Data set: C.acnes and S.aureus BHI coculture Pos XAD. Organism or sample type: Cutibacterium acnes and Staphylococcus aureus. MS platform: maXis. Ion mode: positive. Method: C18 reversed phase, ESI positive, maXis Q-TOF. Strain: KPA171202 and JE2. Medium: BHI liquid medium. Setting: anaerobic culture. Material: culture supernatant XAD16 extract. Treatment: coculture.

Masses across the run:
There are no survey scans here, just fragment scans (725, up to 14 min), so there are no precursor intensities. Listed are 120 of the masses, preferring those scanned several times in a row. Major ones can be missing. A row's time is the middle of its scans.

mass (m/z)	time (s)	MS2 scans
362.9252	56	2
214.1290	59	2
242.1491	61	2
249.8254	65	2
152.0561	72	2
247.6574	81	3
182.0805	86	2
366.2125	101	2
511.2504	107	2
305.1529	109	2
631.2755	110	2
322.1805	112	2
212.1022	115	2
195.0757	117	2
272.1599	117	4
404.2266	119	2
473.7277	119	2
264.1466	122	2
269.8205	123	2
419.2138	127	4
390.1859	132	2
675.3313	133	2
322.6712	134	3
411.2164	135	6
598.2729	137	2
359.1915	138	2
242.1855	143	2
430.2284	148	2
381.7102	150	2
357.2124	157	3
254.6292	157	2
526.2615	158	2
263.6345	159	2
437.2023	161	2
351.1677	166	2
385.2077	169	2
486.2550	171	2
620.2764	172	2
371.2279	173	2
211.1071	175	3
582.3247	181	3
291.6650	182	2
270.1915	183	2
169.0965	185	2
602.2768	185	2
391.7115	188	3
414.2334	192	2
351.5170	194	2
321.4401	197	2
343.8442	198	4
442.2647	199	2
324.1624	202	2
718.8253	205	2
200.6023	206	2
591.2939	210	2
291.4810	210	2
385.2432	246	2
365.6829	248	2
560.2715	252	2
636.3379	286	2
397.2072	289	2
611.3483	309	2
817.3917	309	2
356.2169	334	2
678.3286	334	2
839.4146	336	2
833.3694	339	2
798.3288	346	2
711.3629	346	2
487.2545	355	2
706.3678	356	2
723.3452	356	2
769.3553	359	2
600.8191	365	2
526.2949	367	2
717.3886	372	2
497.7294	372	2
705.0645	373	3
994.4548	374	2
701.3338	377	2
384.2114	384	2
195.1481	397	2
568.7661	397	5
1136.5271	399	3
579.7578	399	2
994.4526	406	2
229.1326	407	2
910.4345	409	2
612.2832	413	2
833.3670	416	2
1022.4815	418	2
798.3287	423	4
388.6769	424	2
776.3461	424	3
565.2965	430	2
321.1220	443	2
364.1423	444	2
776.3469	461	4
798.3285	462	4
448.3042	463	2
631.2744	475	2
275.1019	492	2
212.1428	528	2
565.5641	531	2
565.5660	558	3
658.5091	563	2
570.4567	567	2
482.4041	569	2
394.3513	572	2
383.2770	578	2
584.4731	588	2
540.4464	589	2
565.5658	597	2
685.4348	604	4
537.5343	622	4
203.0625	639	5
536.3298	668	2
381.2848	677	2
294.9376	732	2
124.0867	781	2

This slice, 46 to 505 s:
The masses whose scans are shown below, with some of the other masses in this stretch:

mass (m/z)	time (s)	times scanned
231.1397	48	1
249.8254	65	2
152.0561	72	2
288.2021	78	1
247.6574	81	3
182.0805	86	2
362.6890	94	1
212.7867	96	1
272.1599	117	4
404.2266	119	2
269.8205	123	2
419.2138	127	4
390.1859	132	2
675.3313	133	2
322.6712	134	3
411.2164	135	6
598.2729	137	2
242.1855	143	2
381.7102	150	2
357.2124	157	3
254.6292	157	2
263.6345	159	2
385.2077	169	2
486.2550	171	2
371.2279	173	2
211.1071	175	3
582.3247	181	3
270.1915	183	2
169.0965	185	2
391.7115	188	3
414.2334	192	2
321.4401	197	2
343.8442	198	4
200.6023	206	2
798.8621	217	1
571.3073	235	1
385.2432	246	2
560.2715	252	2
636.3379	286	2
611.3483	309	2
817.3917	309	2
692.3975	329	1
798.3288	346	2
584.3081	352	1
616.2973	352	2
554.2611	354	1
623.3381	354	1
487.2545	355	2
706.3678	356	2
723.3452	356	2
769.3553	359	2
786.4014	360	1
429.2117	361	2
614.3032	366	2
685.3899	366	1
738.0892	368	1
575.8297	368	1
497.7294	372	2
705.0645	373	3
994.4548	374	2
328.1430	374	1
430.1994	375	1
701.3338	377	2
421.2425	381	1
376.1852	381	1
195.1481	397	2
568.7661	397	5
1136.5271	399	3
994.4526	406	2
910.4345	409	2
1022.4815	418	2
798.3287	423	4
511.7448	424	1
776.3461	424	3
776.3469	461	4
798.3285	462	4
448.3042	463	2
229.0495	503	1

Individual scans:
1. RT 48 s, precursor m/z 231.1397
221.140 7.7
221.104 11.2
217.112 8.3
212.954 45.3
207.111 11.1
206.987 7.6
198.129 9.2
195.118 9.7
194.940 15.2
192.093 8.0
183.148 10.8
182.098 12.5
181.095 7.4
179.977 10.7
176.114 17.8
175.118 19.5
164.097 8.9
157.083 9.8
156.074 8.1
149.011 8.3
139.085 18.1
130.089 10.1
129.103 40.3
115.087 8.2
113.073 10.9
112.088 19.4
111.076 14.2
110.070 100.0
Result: Unknown.

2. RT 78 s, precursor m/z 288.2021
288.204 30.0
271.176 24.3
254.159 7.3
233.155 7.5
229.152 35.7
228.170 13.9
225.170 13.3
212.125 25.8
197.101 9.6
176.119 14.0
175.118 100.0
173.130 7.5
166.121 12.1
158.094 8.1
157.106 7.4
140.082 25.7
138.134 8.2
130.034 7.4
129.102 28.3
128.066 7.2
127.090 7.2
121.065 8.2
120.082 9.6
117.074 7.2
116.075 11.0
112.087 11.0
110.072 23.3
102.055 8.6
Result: C12H26N5O3+; most likely C12H25N5O3 as [M+H]+. No structure assigned. Class: Carboxylic acids and derivatives. A better scan would help confirm this.
Peak formulas, by exact mass: 102.055 C4H8NO2+ | 112.087 C5H10N3+ | 121.065 C8H9O+ | 129.102 C6H13N2O+ | 140.082 C6H10N3O+ | 175.118 C6H15N4O2+ | 212.125 C9H16N4O2+• | 225.170 C11H21N4O+ (loss of CH5NO2) | 228.170 C11H22N3O2+ (loss of CH4N2O) | 254.159 C11H20N5O2+ | 271.176 C12H23N4O3+ (loss of NH3) | 288.204 precursor

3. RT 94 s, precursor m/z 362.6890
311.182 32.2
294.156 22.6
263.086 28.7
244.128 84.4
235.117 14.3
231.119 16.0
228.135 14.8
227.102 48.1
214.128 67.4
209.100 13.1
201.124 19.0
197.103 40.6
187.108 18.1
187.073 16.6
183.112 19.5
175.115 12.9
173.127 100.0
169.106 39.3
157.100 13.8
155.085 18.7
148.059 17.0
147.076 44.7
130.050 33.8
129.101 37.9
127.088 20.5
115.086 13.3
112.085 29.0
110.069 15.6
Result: Fragments with one fitting formula: 155.085 C12H11+, 147.076 C5H11N2O3+, 130.050 C5H8NO3+, 115.086 C5H11N2O+.

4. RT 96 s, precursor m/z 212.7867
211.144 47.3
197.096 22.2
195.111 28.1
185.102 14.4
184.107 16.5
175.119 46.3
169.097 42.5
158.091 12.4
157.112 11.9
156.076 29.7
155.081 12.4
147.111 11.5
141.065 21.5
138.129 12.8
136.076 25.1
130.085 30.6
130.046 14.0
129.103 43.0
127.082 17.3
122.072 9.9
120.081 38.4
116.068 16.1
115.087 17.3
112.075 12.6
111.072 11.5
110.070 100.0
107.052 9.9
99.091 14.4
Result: No annotation.

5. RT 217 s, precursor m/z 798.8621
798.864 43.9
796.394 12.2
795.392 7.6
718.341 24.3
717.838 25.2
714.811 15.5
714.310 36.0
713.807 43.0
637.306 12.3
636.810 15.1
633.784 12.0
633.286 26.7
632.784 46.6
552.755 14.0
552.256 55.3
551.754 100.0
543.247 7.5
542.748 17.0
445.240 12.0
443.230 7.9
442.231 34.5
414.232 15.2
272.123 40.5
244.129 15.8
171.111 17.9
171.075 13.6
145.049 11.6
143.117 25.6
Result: Losses from the precursor: C6H10O5 to 636.810. Fragments with one fitting formula: 171.075 C7H11N2O3+.

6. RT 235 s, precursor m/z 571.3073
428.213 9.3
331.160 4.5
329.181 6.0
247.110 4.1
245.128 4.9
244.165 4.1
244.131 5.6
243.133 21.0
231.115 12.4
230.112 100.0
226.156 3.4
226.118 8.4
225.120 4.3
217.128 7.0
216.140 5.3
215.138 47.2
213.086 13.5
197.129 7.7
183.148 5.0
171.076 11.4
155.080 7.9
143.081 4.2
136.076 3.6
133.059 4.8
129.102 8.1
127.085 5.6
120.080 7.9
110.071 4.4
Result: Tentative composition C25H43N6O9+.
Ranked candidates for C25H42N6O9 [M+H]+: CCC(C)C(NC(=O)C(N)CCC(=O)O)C(=O)NC(C(=O)N1CCCC1C(=O)NC(CC(N)=O)C(=O)O)C(C)C 0.29 | not listed 0.71
Peak formulas, by exact mass: 110.071 C5H8N3+ | 120.080 C8H10N+ | 129.102 C6H13N2O+ | 133.059 C4H9N2O3+ | 143.081 C6H11N2O2+ | 155.080 C7H11N2O2+ | 171.076 C7H11N2O3+ | 183.148 C10H19N2O+ | 197.129 C10H17N2O2+ | 215.138 C10H19N2O3+ | 217.128 C8H17N4O3+ | 226.118 C10H16N3O3+ | 230.112 C9H16N3O4+ | 244.165 C11H22N3O3+ | 245.128 C14H17N2O2+ | 331.160 C13H23N4O6+ | 428.213 C18H30N5O7+

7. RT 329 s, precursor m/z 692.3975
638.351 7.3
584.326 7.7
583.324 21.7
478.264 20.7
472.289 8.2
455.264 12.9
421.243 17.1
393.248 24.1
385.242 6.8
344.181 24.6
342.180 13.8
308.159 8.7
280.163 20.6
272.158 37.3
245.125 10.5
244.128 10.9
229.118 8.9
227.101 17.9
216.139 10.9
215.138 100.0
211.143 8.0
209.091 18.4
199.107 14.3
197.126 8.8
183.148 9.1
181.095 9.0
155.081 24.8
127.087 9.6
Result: Fragments with one fitting formula: 127.087 C6H11N2O+.

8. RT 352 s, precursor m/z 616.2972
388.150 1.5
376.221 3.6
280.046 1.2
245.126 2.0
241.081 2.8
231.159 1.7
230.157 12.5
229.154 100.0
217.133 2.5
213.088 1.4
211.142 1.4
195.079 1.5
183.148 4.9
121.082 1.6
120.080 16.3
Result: C30H42N5O9+; most likely C30H41N5O9 as [M+H]+. No structure assigned.
Ranked candidates for C30H41N5O9 [M+H]+: CCC(C)C(NC(=O)C1CCCN1C(=O)C(Cc1ccccc1)NC(=O)C(CCC(=O)O)NC(=O)C1CCC(=O)N1)C(=O)O (in silico) 0.07 | CC(C)CC(NC(=O)C1CCCN1C(=O)C(Cc1ccccc1)NC(=O)C(CCC(=O)O)NC(=O)C1CCC(=O)N1)C(=O)O (in silico) 0.04 | not listed 0.89
Peak formulas, by exact mass: 120.080 C8H10N+ | 183.148 C10H19N2O+ | 229.154 C11H21N2O3+

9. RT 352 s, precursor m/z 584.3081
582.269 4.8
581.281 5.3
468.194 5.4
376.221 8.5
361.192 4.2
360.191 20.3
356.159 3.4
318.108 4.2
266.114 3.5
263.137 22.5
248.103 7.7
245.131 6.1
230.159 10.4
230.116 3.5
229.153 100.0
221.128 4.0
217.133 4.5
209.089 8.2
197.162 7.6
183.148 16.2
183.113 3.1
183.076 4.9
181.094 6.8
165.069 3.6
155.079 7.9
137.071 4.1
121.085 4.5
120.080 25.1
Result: C30H42N5O7+; most likely C30H41N5O7 as [M+H]+. No structure assigned. Class: Polypeptides.
Peak formulas, by exact mass: 120.080 C8H10N+ | 137.071 C7H9N2O+ | 183.076 C8H11N2O3+ | 183.148 C10H19N2O+ | 217.133 C13H17N2O+ | 221.128 C12H17N2O2+ | 229.153 C11H21N2O3+ | 245.131 C19H17+ | 248.103 C12H14N3O3+ | 263.137 C14H19N2O3+ | 318.108 C15H16N3O5+ | 360.191 C19H26N3O4+ | 376.221 C20H30N3O4+

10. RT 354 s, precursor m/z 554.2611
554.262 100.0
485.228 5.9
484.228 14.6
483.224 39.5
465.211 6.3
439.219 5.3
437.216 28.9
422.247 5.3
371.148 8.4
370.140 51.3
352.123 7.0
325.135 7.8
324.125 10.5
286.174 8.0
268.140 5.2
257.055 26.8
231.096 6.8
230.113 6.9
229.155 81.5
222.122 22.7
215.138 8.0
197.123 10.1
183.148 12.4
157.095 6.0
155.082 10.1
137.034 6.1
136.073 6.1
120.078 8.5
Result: No annotation.

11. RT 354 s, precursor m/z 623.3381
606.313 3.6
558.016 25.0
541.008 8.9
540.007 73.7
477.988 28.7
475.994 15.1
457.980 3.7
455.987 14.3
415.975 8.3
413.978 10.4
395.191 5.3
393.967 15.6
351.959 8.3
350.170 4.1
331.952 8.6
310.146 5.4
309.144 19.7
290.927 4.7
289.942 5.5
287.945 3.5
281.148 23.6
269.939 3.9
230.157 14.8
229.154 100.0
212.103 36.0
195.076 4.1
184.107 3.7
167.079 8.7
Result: Tentative composition C29H47N6O9+. This ion alone may not settle the call.

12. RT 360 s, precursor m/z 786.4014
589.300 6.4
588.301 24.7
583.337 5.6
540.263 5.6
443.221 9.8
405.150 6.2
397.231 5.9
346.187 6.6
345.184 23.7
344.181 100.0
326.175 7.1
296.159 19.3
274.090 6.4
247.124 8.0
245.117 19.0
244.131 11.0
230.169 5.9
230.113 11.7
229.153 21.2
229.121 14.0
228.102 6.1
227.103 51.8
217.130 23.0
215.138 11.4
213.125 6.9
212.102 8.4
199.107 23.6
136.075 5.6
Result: C38H56N7O11+; most likely C38H55N7O11 as [M+H]+. No structure assigned.
Peak formulas, by exact mass: 136.075 C8H10NO+ | 199.107 C9H15N2O3+ | 212.102 C9H14N3O3+ | 215.138 C10H19N2O3+ | 217.130 C8H17N4O3+ | 228.102 C14H14NO2+ | 229.121 C15H17O2+ | 229.153 C11H21N2O3+ | 244.131 C11H14N7+ | 245.117 C15H17O3+ | 274.090 C11H16NO7+ | 326.175 C20H24NO3+ | 583.337 C33H47N2O7+ | 588.301 C29H42N5O8+

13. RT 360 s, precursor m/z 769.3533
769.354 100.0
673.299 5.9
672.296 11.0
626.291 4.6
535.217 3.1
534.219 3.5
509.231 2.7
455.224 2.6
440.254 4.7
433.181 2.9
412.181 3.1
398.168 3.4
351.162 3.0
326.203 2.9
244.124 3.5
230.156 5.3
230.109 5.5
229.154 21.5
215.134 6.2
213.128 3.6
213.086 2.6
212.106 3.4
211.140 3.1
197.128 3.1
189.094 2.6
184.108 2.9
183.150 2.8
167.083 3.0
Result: C39H50N6NaO9+; most likely C39H50N6O9 as [M+Na]+. No structure assigned. This ion alone may not settle the call.
Peak formulas, by exact mass: 189.094 C4H14N4NaO3+ | 212.106 C14H14NO+ | 213.128 C15H17O+ | 229.154 C11H21N2O3+ | 626.291 C33H41N5NaO6+ | 672.296 C34H43N5NaO8+ (loss of C5H7NO) | 769.354 precursor

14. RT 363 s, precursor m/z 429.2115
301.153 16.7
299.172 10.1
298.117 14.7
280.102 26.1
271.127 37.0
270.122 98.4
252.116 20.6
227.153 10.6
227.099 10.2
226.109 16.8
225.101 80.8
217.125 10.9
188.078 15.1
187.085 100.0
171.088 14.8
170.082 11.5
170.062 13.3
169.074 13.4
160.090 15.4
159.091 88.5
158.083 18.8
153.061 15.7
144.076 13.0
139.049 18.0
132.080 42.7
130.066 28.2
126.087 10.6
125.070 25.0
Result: C22H29N4O5+; most likely C22H28N4O5 as [M+H]+. No structure assigned.
Ranked candidates for C22H28N4O5 [M+H]+: CC(C)CC(NC(=O)C(Cc1c[nH]c2ccccc12)NC(=O)C1CCC(=O)N1)C(=O)O (in silico) 0.08 | CCC(C)C(NC(=O)C(Cc1c[nH]c2ccccc12)NC(=O)C1CCC(=O)N1)C(=O)O (in silico) 0.04 | not listed 0.88
Peak formulas, by exact mass: 125.070 C6H9N2O+ | 132.080 C9H10N+ | 139.049 C6H7N2O2+ | 144.076 C5H10N3O2+ | 158.083 C10H10N2+• | 159.091 C10H11N2+ | 187.085 C11H11N2O+ | 225.101 C14H13N2O+ | 226.109 C14H14N2O+• | 227.153 C15H19N2+ | 270.122 C15H16N3O2+ | 298.117 C16H16N3O3+ | 301.153 C17H21N2O3+

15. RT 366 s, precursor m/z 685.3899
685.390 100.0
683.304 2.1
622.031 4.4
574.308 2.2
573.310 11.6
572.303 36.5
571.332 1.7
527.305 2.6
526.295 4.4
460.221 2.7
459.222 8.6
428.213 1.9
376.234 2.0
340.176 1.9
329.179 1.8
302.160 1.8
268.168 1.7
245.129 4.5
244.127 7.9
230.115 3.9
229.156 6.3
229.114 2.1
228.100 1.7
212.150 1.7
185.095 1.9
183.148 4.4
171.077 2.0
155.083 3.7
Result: C33H54N6NaO8+; most likely C33H54N6O8 as [M+Na]+. No structure assigned. Class: Polypeptides. This ion alone may not settle the call.
Peak formulas, by exact mass: 183.148 C10H19N2O+ | 185.095 C13H13O+ | 212.150 C9H18N5O+ | 229.156 C14H22NaO+ | 230.115 C12H17NNaO2+ | 268.168 C18H22NO+ | 573.310 C29H46N2NaO8+ | 685.390 precursor

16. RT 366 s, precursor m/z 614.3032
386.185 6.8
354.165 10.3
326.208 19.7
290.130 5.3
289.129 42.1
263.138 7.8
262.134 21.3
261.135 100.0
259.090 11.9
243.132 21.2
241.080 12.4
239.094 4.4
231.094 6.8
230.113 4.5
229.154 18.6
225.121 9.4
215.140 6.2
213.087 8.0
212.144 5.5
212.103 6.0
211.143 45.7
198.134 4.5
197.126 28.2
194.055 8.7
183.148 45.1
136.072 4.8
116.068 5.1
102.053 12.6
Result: Tentative composition C27H44N5O11+. A better scan would help confirm this.
Peak formulas, by exact mass: 183.148 C10H19N2O+ | 194.055 C8H8N3O3+ | 197.126 C8H15N5O+• | 198.134 C8H16N5O+ | 211.143 C11H19N2O2+ | 212.103 C9H14N3O3+ | 213.087 C9H13N2O4+ | 229.154 C11H21N2O3+ | 230.113 C9H16N3O4+ | 231.094 C4H15N4O7+ | 241.080 C10H13N2O5+ | 354.165 C16H24N3O6+ | 386.185 C12H28N5O9+

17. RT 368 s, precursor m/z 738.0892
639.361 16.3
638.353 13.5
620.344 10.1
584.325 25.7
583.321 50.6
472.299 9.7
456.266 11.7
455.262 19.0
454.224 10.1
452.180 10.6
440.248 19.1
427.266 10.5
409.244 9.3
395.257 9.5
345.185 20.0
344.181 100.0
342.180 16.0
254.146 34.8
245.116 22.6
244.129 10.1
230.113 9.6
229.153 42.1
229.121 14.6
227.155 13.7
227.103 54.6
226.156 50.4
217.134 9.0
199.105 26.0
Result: No annotation.

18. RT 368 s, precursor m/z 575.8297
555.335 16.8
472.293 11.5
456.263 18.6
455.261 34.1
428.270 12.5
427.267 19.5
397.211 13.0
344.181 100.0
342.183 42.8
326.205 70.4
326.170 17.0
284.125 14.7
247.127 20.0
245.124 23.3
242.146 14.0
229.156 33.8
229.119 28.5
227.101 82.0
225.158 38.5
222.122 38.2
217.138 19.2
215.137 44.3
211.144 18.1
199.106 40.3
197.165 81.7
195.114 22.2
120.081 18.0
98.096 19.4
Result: Fragments with one fitting formula: 120.081 C8H10N+, 98.096 C6H12N+. Possible markers: 120.081 (phenylalanine immonium).

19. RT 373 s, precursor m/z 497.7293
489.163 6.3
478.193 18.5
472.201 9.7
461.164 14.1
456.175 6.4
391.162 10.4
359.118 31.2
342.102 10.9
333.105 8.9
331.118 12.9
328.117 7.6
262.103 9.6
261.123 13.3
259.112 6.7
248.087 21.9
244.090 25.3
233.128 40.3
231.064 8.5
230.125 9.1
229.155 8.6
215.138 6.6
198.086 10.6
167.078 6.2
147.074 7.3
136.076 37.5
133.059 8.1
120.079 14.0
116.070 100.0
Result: Fragments with one fitting formula: 136.076 C8H10NO+, 116.070 C5H10NO2+. Possible markers: 136.076 (tyrosine immonium).

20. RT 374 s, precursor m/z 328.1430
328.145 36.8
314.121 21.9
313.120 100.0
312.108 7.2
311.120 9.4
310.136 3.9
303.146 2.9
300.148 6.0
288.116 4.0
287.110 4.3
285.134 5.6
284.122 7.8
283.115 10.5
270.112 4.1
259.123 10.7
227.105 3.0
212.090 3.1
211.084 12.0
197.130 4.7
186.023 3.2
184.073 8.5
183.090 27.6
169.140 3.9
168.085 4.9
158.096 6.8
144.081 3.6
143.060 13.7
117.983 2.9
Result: Tentative composition C21H18N3O+. A better scan would help confirm this.
Peak formulas, by exact mass: 143.060 C9H7N2+ | 158.096 C11H12N+ | 259.123 C18H15N2+ (loss of C3H3NO) | 300.148 C20H18N3+ (loss of CO) | 313.120 C20H15N3O+• | 328.145 precursor

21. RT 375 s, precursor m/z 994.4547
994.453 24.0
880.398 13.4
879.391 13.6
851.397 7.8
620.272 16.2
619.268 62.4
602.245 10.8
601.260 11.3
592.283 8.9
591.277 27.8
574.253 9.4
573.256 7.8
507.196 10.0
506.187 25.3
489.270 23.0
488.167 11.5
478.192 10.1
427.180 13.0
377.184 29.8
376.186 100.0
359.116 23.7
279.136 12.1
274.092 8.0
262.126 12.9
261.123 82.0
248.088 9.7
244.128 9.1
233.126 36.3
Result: Tentative composition C47H64N9O15+.
Peak formulas, by exact mass: 244.128 C10H18N3O4+ | 261.123 C14H17N2O3+ | 994.453 precursor

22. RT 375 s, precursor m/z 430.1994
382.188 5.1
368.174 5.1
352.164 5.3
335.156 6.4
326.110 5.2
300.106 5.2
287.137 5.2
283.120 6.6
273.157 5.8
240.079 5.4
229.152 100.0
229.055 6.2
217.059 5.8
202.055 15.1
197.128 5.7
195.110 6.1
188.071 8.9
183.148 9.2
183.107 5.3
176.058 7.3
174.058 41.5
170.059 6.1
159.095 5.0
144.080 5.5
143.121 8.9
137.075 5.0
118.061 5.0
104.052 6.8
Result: Tentative composition C19H32N3O6S+. A better scan would help confirm this. Some main peaks are unassigned, so the spectrum may be mixed.

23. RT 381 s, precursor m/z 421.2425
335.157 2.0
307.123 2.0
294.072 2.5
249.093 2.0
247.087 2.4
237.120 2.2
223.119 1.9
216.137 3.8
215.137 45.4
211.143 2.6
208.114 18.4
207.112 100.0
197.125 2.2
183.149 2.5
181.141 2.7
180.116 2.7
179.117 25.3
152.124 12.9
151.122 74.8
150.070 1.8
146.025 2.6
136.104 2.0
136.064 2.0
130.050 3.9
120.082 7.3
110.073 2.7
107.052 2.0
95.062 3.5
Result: C21H33N4O5+; most likely C21H32N4O5 as [M+H]+. No structure assigned.
Peak formulas, by exact mass: 151.122 C9H15N2+ | 179.117 C10H15N2O+ | 207.112 C11H15N2O2+ | 215.137 C10H19N2O3+

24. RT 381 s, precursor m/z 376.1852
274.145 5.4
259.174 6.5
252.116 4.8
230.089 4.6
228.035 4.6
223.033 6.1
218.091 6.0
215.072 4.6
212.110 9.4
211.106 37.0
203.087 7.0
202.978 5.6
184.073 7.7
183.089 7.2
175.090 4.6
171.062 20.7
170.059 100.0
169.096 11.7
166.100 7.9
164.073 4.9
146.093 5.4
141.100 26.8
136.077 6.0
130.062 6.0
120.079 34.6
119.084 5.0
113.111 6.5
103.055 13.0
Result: C19H26N3O5+; most likely C19H25N3O5 as [M+H]+. No structure assigned.
Ranked candidates for C19H25N3O5 [M+H]+: CC(C)CC1NC(=O)C(CC(=O)NC(Cc2ccccc2)C(=O)O)NC1=O (in silico) 0.16 | not listed 0.84
Peak formulas, by exact mass: 103.055 C8H7+ | 119.084 C9H11+ | 120.079 C8H10N+ | 146.093 C5H12N3O2+ | 169.096 C8H13N2O2+ | 170.059 C11H8NO+ | 211.106 C10H15N2O3+ | 218.091 C11H12N3O2+ | 223.033 C9H7N2O5+

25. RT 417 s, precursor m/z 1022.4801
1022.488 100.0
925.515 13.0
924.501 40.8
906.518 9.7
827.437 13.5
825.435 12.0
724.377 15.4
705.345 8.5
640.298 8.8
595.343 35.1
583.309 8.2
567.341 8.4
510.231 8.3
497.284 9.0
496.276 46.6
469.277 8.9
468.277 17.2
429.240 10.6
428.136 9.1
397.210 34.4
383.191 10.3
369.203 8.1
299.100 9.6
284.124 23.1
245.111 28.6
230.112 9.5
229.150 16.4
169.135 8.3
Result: Losses from the precursor: H3PO4 to 924.501.

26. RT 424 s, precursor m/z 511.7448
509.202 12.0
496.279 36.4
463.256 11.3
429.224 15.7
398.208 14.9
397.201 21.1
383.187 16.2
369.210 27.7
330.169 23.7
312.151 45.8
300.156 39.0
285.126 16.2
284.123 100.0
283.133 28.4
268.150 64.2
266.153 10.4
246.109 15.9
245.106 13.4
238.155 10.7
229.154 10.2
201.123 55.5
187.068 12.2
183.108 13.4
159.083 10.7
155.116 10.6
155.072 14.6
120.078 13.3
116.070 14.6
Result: Fragments with one fitting formula: 116.070 C5H10NO2+.

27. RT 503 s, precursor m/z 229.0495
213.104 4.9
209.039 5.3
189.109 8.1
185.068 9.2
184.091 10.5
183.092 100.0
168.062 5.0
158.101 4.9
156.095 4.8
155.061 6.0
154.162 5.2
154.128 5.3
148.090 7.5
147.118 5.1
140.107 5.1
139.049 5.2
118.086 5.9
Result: No annotation.

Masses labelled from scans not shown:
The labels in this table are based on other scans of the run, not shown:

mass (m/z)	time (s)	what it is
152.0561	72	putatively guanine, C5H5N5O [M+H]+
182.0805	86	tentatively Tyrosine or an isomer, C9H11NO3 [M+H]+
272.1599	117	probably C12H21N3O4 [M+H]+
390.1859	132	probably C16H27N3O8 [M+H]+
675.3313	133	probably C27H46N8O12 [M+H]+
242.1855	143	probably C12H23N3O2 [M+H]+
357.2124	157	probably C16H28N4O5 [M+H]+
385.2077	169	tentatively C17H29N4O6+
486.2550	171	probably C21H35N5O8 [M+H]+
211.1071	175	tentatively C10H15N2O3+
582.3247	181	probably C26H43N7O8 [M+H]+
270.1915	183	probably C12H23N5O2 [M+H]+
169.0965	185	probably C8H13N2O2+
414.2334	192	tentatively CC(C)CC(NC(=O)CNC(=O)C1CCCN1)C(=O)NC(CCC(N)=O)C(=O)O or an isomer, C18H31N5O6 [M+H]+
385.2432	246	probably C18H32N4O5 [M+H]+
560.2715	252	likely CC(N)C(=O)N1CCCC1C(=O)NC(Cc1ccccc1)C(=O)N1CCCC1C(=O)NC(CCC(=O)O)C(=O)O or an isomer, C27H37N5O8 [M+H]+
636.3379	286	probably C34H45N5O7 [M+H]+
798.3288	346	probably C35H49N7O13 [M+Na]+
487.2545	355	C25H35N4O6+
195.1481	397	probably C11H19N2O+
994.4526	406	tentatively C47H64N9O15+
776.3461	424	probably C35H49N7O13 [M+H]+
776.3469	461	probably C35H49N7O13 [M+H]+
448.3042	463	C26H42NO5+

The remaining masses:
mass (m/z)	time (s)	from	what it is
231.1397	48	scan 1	not assigned
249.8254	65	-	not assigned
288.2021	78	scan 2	probably C12H25N5O3 [M+H]+
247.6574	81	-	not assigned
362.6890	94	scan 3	not assigned
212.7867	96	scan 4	not assigned
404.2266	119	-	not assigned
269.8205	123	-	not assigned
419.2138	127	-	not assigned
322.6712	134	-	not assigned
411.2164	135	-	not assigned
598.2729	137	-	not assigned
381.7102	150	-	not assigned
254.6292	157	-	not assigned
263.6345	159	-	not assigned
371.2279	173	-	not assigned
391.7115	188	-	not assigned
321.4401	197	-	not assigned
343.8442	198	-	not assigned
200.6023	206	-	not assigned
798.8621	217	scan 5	not assigned
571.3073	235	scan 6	tentatively C25H43N6O9+
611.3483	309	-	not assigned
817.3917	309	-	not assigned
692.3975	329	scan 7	not assigned
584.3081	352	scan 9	probably C30H41N5O7 [M+H]+
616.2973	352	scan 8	probably C30H41N5O9 [M+H]+
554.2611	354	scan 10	not assigned
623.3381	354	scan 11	tentatively C29H47N6O9+
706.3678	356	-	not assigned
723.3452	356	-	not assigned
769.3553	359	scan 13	probably C39H50N6O9 [M+Na]+
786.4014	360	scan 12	probably C38H55N7O11 [M+H]+
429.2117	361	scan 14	probably C22H28N4O5 [M+H]+
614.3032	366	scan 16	tentatively C27H44N5O11+
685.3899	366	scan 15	probably C33H54N6O8 [M+Na]+
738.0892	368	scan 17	not assigned
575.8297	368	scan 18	not assigned
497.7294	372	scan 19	not assigned
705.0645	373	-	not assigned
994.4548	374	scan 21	tentatively C47H64N9O15+
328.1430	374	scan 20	tentatively C21H18N3O+
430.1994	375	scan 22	tentatively C19H32N3O6S+ (the spectrum may be mixed)
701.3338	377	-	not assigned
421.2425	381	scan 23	probably C21H32N4O5 [M+H]+
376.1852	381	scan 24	probably C19H25N3O5 [M+H]+
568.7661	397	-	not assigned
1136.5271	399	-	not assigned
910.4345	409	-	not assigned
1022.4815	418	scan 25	not assigned
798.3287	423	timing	probably [M+Na]+ of the molecule that gives 776.3461 (C35H49N7O13)
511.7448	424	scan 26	not assigned
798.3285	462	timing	probably [M+Na]+ of the molecule that gives 776.3469 (C35H49N7O13)
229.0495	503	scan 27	not assigned

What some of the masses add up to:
- At 424 s, 2 masses probably come from one molecule, C35H49N7O13: 776.3461 [M+H]+ and 798.3287 [M+Na]+.
- At 461 s, 2 masses probably come from one molecule, C35H49N7O13: 776.3469 [M+H]+ and 798.3285 [M+Na]+.